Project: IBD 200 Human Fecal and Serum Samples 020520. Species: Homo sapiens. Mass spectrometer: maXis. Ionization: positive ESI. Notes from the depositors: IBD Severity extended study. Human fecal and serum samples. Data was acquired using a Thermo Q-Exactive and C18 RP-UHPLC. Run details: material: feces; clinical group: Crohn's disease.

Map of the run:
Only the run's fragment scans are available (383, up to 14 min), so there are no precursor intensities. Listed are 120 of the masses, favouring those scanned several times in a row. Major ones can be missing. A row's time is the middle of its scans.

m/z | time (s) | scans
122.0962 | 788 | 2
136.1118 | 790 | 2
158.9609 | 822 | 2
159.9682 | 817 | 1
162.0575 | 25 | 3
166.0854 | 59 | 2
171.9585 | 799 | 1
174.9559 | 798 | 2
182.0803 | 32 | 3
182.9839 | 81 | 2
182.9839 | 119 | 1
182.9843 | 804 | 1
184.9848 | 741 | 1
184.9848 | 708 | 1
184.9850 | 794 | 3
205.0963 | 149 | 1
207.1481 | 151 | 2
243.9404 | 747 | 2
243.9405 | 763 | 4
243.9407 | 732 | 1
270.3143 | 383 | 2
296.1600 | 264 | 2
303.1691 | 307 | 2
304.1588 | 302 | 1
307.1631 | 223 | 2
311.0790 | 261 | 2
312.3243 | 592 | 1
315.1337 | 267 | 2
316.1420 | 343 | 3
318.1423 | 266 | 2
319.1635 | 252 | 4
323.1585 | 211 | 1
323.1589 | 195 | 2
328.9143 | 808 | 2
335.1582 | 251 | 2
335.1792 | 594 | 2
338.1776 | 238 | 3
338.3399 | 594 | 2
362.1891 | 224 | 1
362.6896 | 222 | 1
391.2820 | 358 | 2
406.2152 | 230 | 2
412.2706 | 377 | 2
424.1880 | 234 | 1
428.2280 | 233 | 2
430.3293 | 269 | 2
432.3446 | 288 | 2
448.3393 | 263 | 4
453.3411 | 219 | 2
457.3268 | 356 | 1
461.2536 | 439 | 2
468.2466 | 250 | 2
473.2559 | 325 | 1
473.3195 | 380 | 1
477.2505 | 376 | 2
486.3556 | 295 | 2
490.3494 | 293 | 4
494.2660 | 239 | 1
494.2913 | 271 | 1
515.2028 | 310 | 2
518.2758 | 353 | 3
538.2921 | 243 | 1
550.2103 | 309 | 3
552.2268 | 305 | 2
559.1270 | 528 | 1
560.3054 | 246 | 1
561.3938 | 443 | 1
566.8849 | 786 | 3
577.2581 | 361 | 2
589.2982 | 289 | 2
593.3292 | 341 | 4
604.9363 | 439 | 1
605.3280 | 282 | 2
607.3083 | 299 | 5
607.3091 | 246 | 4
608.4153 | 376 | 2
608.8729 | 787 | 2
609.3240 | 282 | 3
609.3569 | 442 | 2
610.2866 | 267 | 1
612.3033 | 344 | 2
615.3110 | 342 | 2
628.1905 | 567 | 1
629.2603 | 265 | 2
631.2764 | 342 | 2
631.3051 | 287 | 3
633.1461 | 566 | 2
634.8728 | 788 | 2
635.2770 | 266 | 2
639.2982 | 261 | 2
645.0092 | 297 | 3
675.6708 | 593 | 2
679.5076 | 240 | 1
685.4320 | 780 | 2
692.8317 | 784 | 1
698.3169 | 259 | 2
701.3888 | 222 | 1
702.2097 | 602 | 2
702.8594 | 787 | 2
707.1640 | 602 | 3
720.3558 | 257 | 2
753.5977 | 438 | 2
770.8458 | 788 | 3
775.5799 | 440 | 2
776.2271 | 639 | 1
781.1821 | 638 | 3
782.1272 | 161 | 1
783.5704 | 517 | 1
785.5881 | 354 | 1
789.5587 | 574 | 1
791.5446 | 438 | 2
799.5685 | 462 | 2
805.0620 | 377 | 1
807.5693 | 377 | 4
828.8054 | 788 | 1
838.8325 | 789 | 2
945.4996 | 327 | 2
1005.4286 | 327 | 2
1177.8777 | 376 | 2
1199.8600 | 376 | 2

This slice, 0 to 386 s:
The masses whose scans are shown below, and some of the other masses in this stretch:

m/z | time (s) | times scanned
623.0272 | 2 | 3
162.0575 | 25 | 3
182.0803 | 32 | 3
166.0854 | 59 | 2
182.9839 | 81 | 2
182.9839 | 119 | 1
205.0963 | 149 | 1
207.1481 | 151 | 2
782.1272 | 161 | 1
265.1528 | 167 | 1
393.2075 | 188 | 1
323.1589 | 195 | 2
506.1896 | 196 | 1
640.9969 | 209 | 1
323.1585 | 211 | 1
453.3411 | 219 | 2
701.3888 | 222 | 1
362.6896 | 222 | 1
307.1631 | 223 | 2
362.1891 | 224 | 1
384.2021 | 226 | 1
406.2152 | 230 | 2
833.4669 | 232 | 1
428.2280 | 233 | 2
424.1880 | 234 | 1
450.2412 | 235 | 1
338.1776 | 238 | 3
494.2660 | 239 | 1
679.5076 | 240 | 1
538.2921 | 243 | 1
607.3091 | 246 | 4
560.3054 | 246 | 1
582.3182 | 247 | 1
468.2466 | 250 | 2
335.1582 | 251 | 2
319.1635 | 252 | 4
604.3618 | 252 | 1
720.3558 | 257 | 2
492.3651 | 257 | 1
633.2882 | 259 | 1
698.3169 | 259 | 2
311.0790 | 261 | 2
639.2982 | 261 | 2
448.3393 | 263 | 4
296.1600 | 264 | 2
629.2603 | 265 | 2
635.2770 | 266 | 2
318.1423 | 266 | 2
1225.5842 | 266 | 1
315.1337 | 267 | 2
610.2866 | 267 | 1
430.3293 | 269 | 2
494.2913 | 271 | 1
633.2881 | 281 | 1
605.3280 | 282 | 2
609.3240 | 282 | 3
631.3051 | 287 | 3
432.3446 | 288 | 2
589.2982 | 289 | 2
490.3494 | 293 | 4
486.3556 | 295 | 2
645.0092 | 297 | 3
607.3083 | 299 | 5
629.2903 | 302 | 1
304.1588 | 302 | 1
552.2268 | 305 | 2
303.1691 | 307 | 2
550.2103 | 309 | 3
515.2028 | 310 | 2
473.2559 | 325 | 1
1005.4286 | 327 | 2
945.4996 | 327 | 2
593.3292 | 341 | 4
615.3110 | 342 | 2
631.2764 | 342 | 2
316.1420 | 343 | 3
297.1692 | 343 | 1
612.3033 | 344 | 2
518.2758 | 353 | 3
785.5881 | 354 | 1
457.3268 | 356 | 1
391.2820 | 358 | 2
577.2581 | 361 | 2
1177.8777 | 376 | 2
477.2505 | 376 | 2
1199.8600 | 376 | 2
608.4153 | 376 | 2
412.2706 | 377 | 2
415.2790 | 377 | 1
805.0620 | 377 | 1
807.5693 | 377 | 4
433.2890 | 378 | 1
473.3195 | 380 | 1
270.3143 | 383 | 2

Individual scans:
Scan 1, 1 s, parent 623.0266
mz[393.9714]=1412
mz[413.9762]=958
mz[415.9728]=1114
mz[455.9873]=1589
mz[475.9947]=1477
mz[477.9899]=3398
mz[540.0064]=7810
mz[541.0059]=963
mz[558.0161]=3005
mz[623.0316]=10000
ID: Reads as inorganic or metal-containing ion. A better scan would help confirm this.

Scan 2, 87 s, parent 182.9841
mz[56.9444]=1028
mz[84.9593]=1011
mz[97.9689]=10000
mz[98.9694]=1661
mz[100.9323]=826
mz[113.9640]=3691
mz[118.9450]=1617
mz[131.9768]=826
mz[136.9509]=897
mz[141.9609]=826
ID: Reads as inorganic or metal-containing ion.

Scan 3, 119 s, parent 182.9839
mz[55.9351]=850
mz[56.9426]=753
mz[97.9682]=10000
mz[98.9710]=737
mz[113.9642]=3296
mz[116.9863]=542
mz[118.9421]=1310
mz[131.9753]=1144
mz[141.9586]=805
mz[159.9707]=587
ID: Reads as inorganic or metal-containing ion.

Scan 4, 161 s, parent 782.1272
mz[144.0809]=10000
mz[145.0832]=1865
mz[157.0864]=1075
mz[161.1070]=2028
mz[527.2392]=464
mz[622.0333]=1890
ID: Low-mass fragments fit 157.0864 C8H13O3+, 144.0809 C10H10N+.

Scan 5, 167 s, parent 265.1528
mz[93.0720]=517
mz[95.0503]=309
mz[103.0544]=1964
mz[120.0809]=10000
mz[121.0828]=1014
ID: Tentatively Phenylalanylvaline, CC(C)C(NC(=O)C(N)Cc1ccccc1)C(=O)O or a related isomer (C14H20N2O3, [M+H]+). Likely class: Carboxylic acids and derivatives.
Annotated peaks:
- 103.0544 C8H7+
- 120.0809 C8H10N+

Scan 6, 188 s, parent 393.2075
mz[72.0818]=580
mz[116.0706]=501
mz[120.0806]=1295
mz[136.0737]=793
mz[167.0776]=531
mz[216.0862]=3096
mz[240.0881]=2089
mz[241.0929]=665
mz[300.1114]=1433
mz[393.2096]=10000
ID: Low-mass fragments fit 120.0806 C8H10N+, 116.0706 C5H10NO2+.

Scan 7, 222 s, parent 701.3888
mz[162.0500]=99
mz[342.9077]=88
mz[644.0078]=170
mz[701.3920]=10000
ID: Ion formula C30H62NaO16+; adduct and structure open. Another ion of the same compound would help confirm this.

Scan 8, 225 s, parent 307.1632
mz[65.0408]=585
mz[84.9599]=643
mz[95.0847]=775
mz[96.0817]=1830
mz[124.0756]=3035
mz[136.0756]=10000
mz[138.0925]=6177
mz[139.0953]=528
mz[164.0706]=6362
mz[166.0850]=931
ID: Tentative formulas, best first: C16H23N2O4+, score 0.86. The first would be C16H22N2O4 as [M+H]+. If C16H23N2O4+: assigned product ions: 164.0706 C9H10NO2+, 138.0925 C8H12NO+, 136.0756 C8H10NO+, 124.0756 C7H10NO+, 96.0817 C6H10N+.

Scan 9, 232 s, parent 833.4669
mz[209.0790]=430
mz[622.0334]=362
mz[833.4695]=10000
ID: [M+Na]+ of C36H74O19; best candidate, uncertain: OCCOCCOCCOCCOCCOCCOCCOCCOCCOCCOCCOCCOCCOCCOCCOCCOCCOCCO. Likely class: Organooxygen compounds. Another ion of the same compound would help confirm this.

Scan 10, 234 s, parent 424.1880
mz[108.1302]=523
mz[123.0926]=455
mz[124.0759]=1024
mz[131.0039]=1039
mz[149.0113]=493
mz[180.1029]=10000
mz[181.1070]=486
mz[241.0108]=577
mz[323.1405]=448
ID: Tentative formulas, best first: C20H30N3O5S+, score 0.34.

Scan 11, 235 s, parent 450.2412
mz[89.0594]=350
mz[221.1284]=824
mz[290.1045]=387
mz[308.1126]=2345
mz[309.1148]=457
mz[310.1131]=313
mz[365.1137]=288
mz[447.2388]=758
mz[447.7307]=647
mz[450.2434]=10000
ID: Low-mass fragments fit 89.0594 C4H9O2+.

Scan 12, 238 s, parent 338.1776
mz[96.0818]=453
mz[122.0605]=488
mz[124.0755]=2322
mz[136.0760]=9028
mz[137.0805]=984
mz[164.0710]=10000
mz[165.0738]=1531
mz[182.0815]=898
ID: Low-mass fragments fit 136.0760 C8H10NO+. Tentative formulas, best first: C18H28NO3S+, score 0.36.

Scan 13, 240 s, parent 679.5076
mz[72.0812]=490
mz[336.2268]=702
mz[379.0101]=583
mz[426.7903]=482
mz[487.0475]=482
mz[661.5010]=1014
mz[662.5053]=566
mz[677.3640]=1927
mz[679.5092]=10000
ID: Losses from the precursor: H2O to 661.5010. Low-mass fragments fit 72.0812 C4H10N+.

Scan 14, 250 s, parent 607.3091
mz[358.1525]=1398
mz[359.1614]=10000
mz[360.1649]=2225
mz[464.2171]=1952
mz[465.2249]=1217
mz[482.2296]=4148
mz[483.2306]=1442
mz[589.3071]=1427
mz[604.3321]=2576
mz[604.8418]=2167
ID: C33H43N4O7+; most likely C33H42N4O7 as [M+H]+. No structure assigned. Likely class: Tetrapyrroles and derivatives.
Annotated peaks:
- 358.1525 C19H22N2O5+•
- 359.1614 C19H23N2O5+
- 482.2296 C26H32N3O6+

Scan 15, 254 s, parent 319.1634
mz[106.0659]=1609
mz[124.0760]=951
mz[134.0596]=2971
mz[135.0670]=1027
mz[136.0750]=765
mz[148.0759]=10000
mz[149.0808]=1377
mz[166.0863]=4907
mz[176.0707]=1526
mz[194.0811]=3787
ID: C17H23N2O4+; most likely C17H22N2O4 as [M+H]+. No structure assigned.
Annotated peaks:
- 106.0659 C7H8N+
- 124.0760 C7H10NO+
- 134.0596 C8H8NO+
- 148.0759 C9H10NO+
- 166.0863 C9H12NO2+
- 176.0707 C10H10NO2+
- 194.0811 C10H12NO3+

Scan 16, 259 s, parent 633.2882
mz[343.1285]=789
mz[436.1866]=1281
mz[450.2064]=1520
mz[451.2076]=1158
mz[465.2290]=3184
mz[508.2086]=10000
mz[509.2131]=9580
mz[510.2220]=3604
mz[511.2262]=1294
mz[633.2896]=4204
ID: Ion formula probably C34H41N4O8+.
Annotated peaks:
- 343.1285 C18H19N2O5+
- 436.1866 C24H26N3O5+
- 451.2076 C22H31N2O8+
- 508.2086 C27H30N3O7+
- 633.2896 C34H41N4O8+ precursor

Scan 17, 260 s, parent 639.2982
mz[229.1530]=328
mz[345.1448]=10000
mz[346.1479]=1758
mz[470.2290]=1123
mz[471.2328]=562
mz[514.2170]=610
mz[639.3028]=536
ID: C33H43N4O9+; most likely C33H42N4O9 as [M+H]+. No structure assigned. Likely class: Tetrapyrroles and derivatives.
Annotated peaks:
- 345.1448 C18H21N2O5+
- 470.2290 C25H32N3O6+
- 639.3028 C33H43N4O9+ precursor

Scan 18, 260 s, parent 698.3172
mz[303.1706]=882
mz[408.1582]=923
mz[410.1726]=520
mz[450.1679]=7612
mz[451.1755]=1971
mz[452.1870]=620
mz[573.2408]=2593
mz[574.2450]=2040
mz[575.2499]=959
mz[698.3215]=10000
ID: C35H48N5O8S+; most likely C35H47N5O8S as [M+H]+. No structure assigned.
Chance of each structure for C35H47N5O8S [M+H]+:
- C=CC1=C(C)C(Cc2[nH]c(Cc3[nH]c(CC4NC(=O)C(CC)=C4C)c(C)c3CCC(=O)O)c(CCC(=O)NCCS(=O)(=O)O)c2C)NC1=O (in silico) 15%
- something else 85%
Annotated peaks:
- 303.1706 C17H23N2O3+
- 451.1755 C26H27O7+
- 452.1870 C21H30N3O6S+
- 574.2450 C33H36NO8+
- 698.3215 C35H48N5O8S+ precursor

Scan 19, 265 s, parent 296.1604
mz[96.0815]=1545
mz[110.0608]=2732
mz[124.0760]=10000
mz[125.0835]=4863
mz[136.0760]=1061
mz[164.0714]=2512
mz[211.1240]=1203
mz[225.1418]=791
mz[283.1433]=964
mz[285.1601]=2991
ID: Low-mass fragments fit 136.0760 C8H10NO+, 124.0760 C7H10NO+, 110.0608 C6H8NO+, 96.0815 C6H10N+. Tentative formulas, best first: C12H27NO5P+, score 0.36.

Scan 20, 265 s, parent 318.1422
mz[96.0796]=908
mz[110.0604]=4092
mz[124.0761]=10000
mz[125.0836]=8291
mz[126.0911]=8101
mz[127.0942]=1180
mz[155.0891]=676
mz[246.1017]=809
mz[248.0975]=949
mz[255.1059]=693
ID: Low-mass fragments fit 124.0761 C7H10NO+, 110.0604 C6H8NO+. Tentative formulas, best first: C16H20N3O4+, score 0.13; C12H26NNaO5P+, score 0.11.

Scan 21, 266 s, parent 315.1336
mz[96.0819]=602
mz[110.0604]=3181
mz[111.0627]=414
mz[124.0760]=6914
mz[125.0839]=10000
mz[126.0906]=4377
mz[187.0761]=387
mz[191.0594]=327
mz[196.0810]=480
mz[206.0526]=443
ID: Low-mass fragments fit 124.0760 C7H10NO+, 110.0604 C6H8NO+.

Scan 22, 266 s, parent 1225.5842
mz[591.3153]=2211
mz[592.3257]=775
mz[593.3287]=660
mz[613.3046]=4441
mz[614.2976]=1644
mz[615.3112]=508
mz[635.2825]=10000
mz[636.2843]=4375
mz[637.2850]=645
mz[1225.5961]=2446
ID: Ion formula probably C57H93O28+. A better scan would help confirm this. Some main peaks are unassigned, so the spectrum may be mixed.

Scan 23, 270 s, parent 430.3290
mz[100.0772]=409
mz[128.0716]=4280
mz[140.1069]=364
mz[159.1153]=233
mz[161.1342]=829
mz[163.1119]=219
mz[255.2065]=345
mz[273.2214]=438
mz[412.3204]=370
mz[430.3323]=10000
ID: Ion formula C27H44NO3+; adduct and structure open. A better scan would help confirm this.
Annotated peaks:
- 128.0716 C6H10NO2+
- 140.1069 C8H14NO+
- 163.1119 C11H15O+
- 273.2214 C19H29O+
- 412.3204 C27H42NO2+ (loss of H2O)
- 430.3323 C27H44NO3+ precursor

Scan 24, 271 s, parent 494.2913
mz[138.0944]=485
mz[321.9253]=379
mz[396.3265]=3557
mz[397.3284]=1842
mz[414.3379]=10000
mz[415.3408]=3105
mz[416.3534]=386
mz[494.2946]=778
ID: C27H44NO5S+; most likely C27H43NO5S as [M+H]+. No structure assigned.
Annotated peaks:
- 396.3265 C27H42NO+ (loss of H2O4S)
- 414.3379 C27H44NO2+ (loss of SO3)
- 494.2946 C27H44NO5S+ precursor

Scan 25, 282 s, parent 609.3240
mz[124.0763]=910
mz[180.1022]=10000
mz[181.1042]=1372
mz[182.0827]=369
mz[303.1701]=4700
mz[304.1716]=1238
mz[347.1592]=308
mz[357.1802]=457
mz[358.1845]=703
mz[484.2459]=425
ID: C33H45N4O7+; most likely C33H44N4O7 as [M+H]+. No structure assigned. Likely class: Tetrapyrroles and derivatives.
Annotated peaks:
- 124.0763 C7H10NO+
- 180.1022 C10H14NO2+
- 303.1701 C17H23N2O3+
- 484.2459 C26H34N3O6+

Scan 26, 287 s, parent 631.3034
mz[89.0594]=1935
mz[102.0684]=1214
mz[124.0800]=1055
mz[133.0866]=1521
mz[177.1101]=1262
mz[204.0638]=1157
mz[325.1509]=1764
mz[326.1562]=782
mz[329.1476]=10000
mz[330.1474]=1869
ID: Elutes with scan 25, and the two masses fit one molecule, C33H44N4O7, as [M+H]+ there and [M+Na]+ here. The ion is then C33H44N4NaO7+.
Annotated peaks:
- 204.0638 C9H11NNaO3+
- 325.1509 C14H21N4O5+

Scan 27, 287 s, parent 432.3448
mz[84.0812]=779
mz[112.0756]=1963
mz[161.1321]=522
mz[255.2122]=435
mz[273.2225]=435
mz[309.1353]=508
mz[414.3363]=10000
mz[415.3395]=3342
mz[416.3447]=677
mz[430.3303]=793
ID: Tentatively CC1CNC2C(C)C3C(CC4C5CCC6CC(O)CCC6(C)C5CCC43C)OC2(O)C1 or a related isomer (C27H45NO3, [M+H]+). Likely class: Steroids and steroid derivatives.
Chance of each structure for C27H45NO3 [M+H]+:
- CC1CNC2C(C)C3C(CC4C5CCC6CC(O)CCC6(C)C5CCC43C)OC2(O)C1 35%
- CC1CNC2(CC1O)OC1CC3C4CCC5CC(O)CCC5(C)C4CCC3(C)C1C2C 6%
- Peimine, CC1CCC2N(C1)CC1C3CC4C(CC(O)C5CC(O)CCC54C)C3CCC1C2(C)O 3%
- something else 56%
Annotated peaks:
- 84.0812 C5H10N+
- 112.0756 C6H10NO+
- 161.1321 C12H17+
- 255.2122 C19H27+
- 273.2225 C19H29O+
- 414.3363 C27H44NO2+ (loss of H2O)

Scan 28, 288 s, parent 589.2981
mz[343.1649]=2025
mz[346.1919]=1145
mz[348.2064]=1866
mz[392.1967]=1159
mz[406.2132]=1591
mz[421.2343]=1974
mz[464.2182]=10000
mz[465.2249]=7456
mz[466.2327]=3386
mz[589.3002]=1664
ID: C33H41N4O6+; most likely C33H40N4O6 as [M+H]+. No structure assigned. Likely class: Tetrapyrroles and derivatives.
Chance of each structure for C33H40N4O6 [M+H]+:
- CC=C1C(=CC2=NC(=Cc3[nH]c(CC4NC(=O)C(CC)=C4C)c(C)c3CCC(=O)O)C(CCC(=O)O)=C2C)NC(=O)C1C (in silico) 13%
- something else 87%
Annotated peaks:
- 343.1649 C19H23N2O4+
- 346.1919 C22H24N3O+
- 348.2064 C19H28N2O4+•
- 392.1967 C23H26N3O3+
- 406.2132 C24H28N3O3+
- 421.2343 C22H33N2O6+
- 464.2182 C26H30N3O5+
- 589.3002 C33H41N4O6+ precursor

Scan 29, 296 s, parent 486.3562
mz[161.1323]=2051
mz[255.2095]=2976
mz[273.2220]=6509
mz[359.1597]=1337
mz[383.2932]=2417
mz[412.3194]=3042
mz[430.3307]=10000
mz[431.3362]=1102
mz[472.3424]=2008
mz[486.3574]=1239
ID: Low-mass fragments fit 161.1323 C12H17+.

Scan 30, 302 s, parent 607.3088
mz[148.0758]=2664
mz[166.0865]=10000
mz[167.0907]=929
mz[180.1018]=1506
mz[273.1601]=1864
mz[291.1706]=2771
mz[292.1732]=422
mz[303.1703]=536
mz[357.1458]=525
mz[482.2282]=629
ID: C33H43N4O7+; most likely C33H42N4O7 as [M+H]+. No structure assigned. Likely class: Tetrapyrroles and derivatives.
Annotated peaks:
- 148.0758 C9H10NO+
- 166.0865 C9H12NO2+
- 180.1018 C10H14NO2+
- 273.1601 C16H21N2O2+
- 291.1706 C16H23N2O3+
- 303.1703 C17H23N2O3+
- 357.1458 C19H21N2O5+
- 482.2282 C26H32N3O6+

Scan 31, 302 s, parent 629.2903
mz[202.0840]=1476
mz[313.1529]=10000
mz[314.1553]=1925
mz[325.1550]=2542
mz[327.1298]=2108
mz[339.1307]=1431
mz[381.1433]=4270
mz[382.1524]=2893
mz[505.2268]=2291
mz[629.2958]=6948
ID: Elutes with scan 30, and the two masses fit one molecule, C33H42N4O7, as [M+H]+ there and [M+Na]+ here. That would make the ion C33H42N4NaO7+.
Annotated peaks:
- 202.0840 C10H13NNaO2+
- 325.1550 C19H21N2O3+
- 339.1307 C14H19N4O6+
- 382.1524 C22H21N3NaO2+
- 505.2268 C31H29N4O3+
- 629.2958 C33H42N4NaO7+ precursor

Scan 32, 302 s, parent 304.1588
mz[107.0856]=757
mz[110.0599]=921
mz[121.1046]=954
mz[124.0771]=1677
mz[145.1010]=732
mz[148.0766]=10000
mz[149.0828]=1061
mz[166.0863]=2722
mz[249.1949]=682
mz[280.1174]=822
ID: Low-mass fragments fit 145.1010 C11H13+, 107.0856 C8H11+.

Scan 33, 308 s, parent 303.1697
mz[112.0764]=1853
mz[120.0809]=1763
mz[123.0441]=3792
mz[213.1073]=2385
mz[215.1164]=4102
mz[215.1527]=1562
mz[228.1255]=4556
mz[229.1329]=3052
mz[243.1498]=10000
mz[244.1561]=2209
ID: Tentatively CCC1=C(C)C(=O)NC1=Cc1[nH]c(C)c(CCC(=O)O)c1C or a related isomer (C17H22N2O3, [M+H]+). Likely class: Tetrapyrroles and derivatives.
Chance of each structure for C17H22N2O3 [M+H]+:
- CCC1=C(C)C(=O)NC1=Cc1[nH]c(C)c(CCC(=O)O)c1C 20%
- CCC1=C(CC)C(=Cc2[nH]cc(CCC(=O)O)c2C)NC1=O 4%
- CCC1=C(C)C(=O)NC1=Cc1cc(C)c(CCCC(=O)O)[nH]1 3%
- something else 73%
Annotated peaks:
- 112.0764 C6H10NO+
- 120.0809 C8H10N+
- 123.0441 C7H7O2+
- 228.1255 C14H16N2O+•
- 243.1498 C15H19N2O+ (loss of C2H4O2)

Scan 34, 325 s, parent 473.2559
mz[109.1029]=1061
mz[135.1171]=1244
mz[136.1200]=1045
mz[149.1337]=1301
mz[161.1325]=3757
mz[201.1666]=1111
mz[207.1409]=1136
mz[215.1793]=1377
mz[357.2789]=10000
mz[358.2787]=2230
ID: Low-mass fragments fit 161.1325 C12H17+, 149.1337 C11H17+, 135.1171 C10H15+.

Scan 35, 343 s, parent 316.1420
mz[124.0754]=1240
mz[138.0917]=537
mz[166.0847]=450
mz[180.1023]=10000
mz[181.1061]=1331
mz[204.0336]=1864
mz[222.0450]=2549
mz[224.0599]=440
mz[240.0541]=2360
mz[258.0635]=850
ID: Reads as calcium adduct ion (CaC13H26NO5+).

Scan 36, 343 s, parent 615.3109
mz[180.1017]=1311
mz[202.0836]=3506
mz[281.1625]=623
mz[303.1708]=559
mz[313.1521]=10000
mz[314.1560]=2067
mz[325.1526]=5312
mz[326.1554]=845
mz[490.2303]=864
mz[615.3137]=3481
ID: [M+Na]+ of C33H44N4O6, probably Urobilinogen, CCC1=C(C)C(Cc2[nH]c(Cc3[nH]c(CC4NC(=O)C(C)=C4CC)c(C)c3CCC(=O)O)c(CCC(=O)O)c2C)NC1=O. Likely class: Tetrapyrroles and derivatives.
Chance of each structure for C33H44N4O6 [M+Na]+:
- Urobilinogen, CCC1=C(C)C(Cc2[nH]c(Cc3[nH]c(CC4NC(=O)C(C)=C4CC)c(C)c3CCC(=O)O)c(CCC(=O)O)c2C)NC1=O 71%
- CCC1=C(C)C(Cc2[nH]c(Cc3[nH]c(CC4NC(=O)C(CC)=C4C)c(C)c3CCC(=O)O)c(CCC(=O)O)c2C)NC1=O 8%
- something else 21%
Annotated peaks:
- 180.1017 C10H14NO2+
- 303.1708 C17H23N2O3+
- 615.3137 C33H44N4NaO6+ precursor

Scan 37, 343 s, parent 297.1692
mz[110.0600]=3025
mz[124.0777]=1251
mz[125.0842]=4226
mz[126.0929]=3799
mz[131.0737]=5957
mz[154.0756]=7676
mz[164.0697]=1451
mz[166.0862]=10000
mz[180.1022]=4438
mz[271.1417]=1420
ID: Unassigned.

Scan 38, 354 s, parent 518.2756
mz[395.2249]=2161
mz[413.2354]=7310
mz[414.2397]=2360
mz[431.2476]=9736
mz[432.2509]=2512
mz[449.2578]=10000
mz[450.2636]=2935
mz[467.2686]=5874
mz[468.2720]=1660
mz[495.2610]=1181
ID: Tentative formulas, best first: C25H44NO8S+, score 0.23.

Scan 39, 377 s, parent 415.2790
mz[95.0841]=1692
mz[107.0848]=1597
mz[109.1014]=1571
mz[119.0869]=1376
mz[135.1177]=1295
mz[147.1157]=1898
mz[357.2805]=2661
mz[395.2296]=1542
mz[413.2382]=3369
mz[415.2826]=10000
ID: Ion formula C24H40NaO4+; adduct and structure open. Likely class: Steroids and steroid derivatives. Possibly formed in the source.
Annotated peaks:
- 109.1014 C8H13+
- 135.1177 C10H15+
- 357.2805 C24H37O2+
- 415.2826 C24H40NaO4+ precursor

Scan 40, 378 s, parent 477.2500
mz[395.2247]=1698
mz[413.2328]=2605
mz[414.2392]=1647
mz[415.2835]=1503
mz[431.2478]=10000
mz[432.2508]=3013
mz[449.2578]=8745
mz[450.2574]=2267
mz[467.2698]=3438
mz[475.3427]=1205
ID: Losses from the precursor: CO to 449.2578, CH2O2 to 431.2478.

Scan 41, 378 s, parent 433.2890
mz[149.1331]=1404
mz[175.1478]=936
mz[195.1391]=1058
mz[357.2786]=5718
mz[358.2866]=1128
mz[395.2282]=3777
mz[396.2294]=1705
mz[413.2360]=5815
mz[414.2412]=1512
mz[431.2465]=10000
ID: Low-mass fragments fit 149.1331 C11H17+.

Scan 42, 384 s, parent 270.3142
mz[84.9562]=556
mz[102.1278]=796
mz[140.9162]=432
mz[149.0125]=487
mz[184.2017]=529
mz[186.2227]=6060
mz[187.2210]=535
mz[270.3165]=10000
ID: Ion formula C18H40N+; adduct and structure open. Likely class: Organonitrogen compounds. A better scan would help confirm this.
Annotated peaks:
- 102.1278 C6H16N+
- 186.2227 C12H28N+ (loss of C6H12)
- 270.3165 C18H40N+ precursor

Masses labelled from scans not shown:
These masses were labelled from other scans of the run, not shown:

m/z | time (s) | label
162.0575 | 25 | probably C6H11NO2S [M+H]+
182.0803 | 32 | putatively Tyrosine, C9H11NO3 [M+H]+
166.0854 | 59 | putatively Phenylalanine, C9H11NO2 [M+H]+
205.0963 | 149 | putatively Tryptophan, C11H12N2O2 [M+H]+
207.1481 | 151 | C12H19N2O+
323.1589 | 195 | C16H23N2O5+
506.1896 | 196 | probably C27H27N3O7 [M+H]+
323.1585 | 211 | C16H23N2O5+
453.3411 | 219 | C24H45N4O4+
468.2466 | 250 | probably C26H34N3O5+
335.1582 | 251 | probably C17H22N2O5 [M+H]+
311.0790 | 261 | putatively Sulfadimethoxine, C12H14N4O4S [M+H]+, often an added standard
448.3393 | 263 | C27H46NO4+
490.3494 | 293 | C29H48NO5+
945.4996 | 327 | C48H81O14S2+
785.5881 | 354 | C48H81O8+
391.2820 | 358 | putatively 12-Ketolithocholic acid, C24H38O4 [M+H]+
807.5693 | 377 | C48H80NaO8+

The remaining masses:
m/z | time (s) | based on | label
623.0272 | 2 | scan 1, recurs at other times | probably an inorganic or metal-containing ion (perhaps background, or a peak's tail)
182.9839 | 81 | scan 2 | probably an inorganic or metal-containing ion
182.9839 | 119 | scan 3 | probably an inorganic or metal-containing ion
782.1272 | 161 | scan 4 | no label
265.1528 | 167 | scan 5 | tentatively Phenylalanylvaline or an isomer, C14H20N2O3 [M+H]+
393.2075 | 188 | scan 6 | no label
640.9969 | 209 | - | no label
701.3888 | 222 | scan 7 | probably C30H62NaO16+
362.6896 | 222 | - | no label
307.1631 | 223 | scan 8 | no label
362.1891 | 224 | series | likely a PEG-type polymer or detergent, one of a series 44.026 Da apart in neutral mass
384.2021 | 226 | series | likely a PEG-type polymer or detergent, one of a series 44.026 Da apart in neutral mass
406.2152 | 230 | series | likely a PEG-type polymer or detergent, one of a series 44.026 Da apart in neutral mass
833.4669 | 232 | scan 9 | tentatively OCCOCCOCCOCCOCCOCCOCCOCCOCCOCCOCCOCCOCCOCCOCCOCCOCCOCCO, C36H74O19 [M+Na]+, usually a lab contaminant
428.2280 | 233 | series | likely a PEG-type polymer or detergent, one of a series 44.026 Da apart in neutral mass
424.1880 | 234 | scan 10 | no label
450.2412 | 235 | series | likely a PEG-type polymer or detergent, one of a series 44.026 Da apart in neutral mass
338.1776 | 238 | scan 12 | no label
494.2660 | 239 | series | likely a PEG-type polymer or detergent, one of a series 44.026 Da apart in neutral mass
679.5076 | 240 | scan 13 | no label
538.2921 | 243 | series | likely a PEG-type polymer or detergent, one of a series 44.026 Da apart in neutral mass
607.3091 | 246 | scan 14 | probably C33H42N4O7 [M+H]+
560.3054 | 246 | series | likely a PEG-type polymer or detergent, one of a series 44.026 Da apart in neutral mass
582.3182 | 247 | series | likely a PEG-type polymer or detergent, one of a series 44.026 Da apart in neutral mass
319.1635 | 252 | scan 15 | probably C17H22N2O4 [M+H]+
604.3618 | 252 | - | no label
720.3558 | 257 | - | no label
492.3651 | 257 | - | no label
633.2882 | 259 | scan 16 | tentatively C34H41N4O8+
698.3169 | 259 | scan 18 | probably C35H47N5O8S [M+H]+
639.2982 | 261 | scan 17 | probably C33H42N4O9 [M+H]+
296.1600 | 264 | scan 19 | no label
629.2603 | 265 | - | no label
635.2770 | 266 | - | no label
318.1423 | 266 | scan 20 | no label
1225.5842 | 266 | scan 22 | tentatively C57H93O28+ (the spectrum may be mixed)
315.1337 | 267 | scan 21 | no label
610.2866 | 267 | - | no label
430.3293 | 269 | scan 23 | probably C27H44NO3+
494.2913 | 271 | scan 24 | probably C27H43NO5S [M+H]+
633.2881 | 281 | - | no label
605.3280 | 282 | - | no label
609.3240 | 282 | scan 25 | probably C33H44N4O7 [M+H]+
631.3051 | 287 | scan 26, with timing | probably [M+Na]+ of the molecule that gives 609.3240 (C33H44N4O7)
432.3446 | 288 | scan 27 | tentatively CC1CNC2C(C)C3C(CC4C5CCC6CC(O)CCC6(C)C5CCC43C)OC2(O)C1 or an isomer, C27H45NO3 [M+H]+
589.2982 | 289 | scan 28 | probably C33H40N4O6 [M+H]+
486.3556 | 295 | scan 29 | no label
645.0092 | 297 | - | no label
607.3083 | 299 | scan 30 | probably C33H42N4O7 [M+H]+
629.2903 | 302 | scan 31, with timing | probably [M+Na]+ of the molecule that gives 607.3083 (C33H42N4O7)
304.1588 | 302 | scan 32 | no label
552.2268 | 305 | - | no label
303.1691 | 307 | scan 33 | tentatively CCC1=C(C)C(=O)NC1=Cc1[nH]c(C)c(CCC(=O)O)c1C or an isomer, C17H22N2O3 [M+H]+
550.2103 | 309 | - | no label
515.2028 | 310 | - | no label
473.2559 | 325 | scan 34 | no label
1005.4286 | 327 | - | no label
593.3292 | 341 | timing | probably [M+H]+ of the molecule that gives 615.3110 (likely Urobilinogen)
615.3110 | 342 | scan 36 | likely Urobilinogen, C33H44N4O6 [M+Na]+
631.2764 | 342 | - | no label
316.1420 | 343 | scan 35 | probably a calcium adduct ion
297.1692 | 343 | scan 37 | no label
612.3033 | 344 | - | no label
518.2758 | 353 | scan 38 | no label
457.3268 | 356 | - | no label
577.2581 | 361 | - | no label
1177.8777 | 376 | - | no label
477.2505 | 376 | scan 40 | no label
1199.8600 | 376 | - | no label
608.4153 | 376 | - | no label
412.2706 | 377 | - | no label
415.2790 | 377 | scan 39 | C24H40NaO4+
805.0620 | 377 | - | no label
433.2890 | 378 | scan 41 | no label
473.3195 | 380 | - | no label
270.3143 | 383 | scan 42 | probably C18H40N+

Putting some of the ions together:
- At 282 s, 2 masses probably come from one molecule, C33H44N4O7: 609.3240 [M+H]+ and 631.3051 [M+Na]+.
- At 299 s, 2 masses probably come from one molecule, C33H42N4O7: 607.3083 [M+H]+ and 629.2903 [M+Na]+.
- At 342 s, 2 masses probably come from one molecule, likely Urobilinogen (C33H44N4O6): 615.3110 [M+Na]+ and 593.3292 [M+H]+.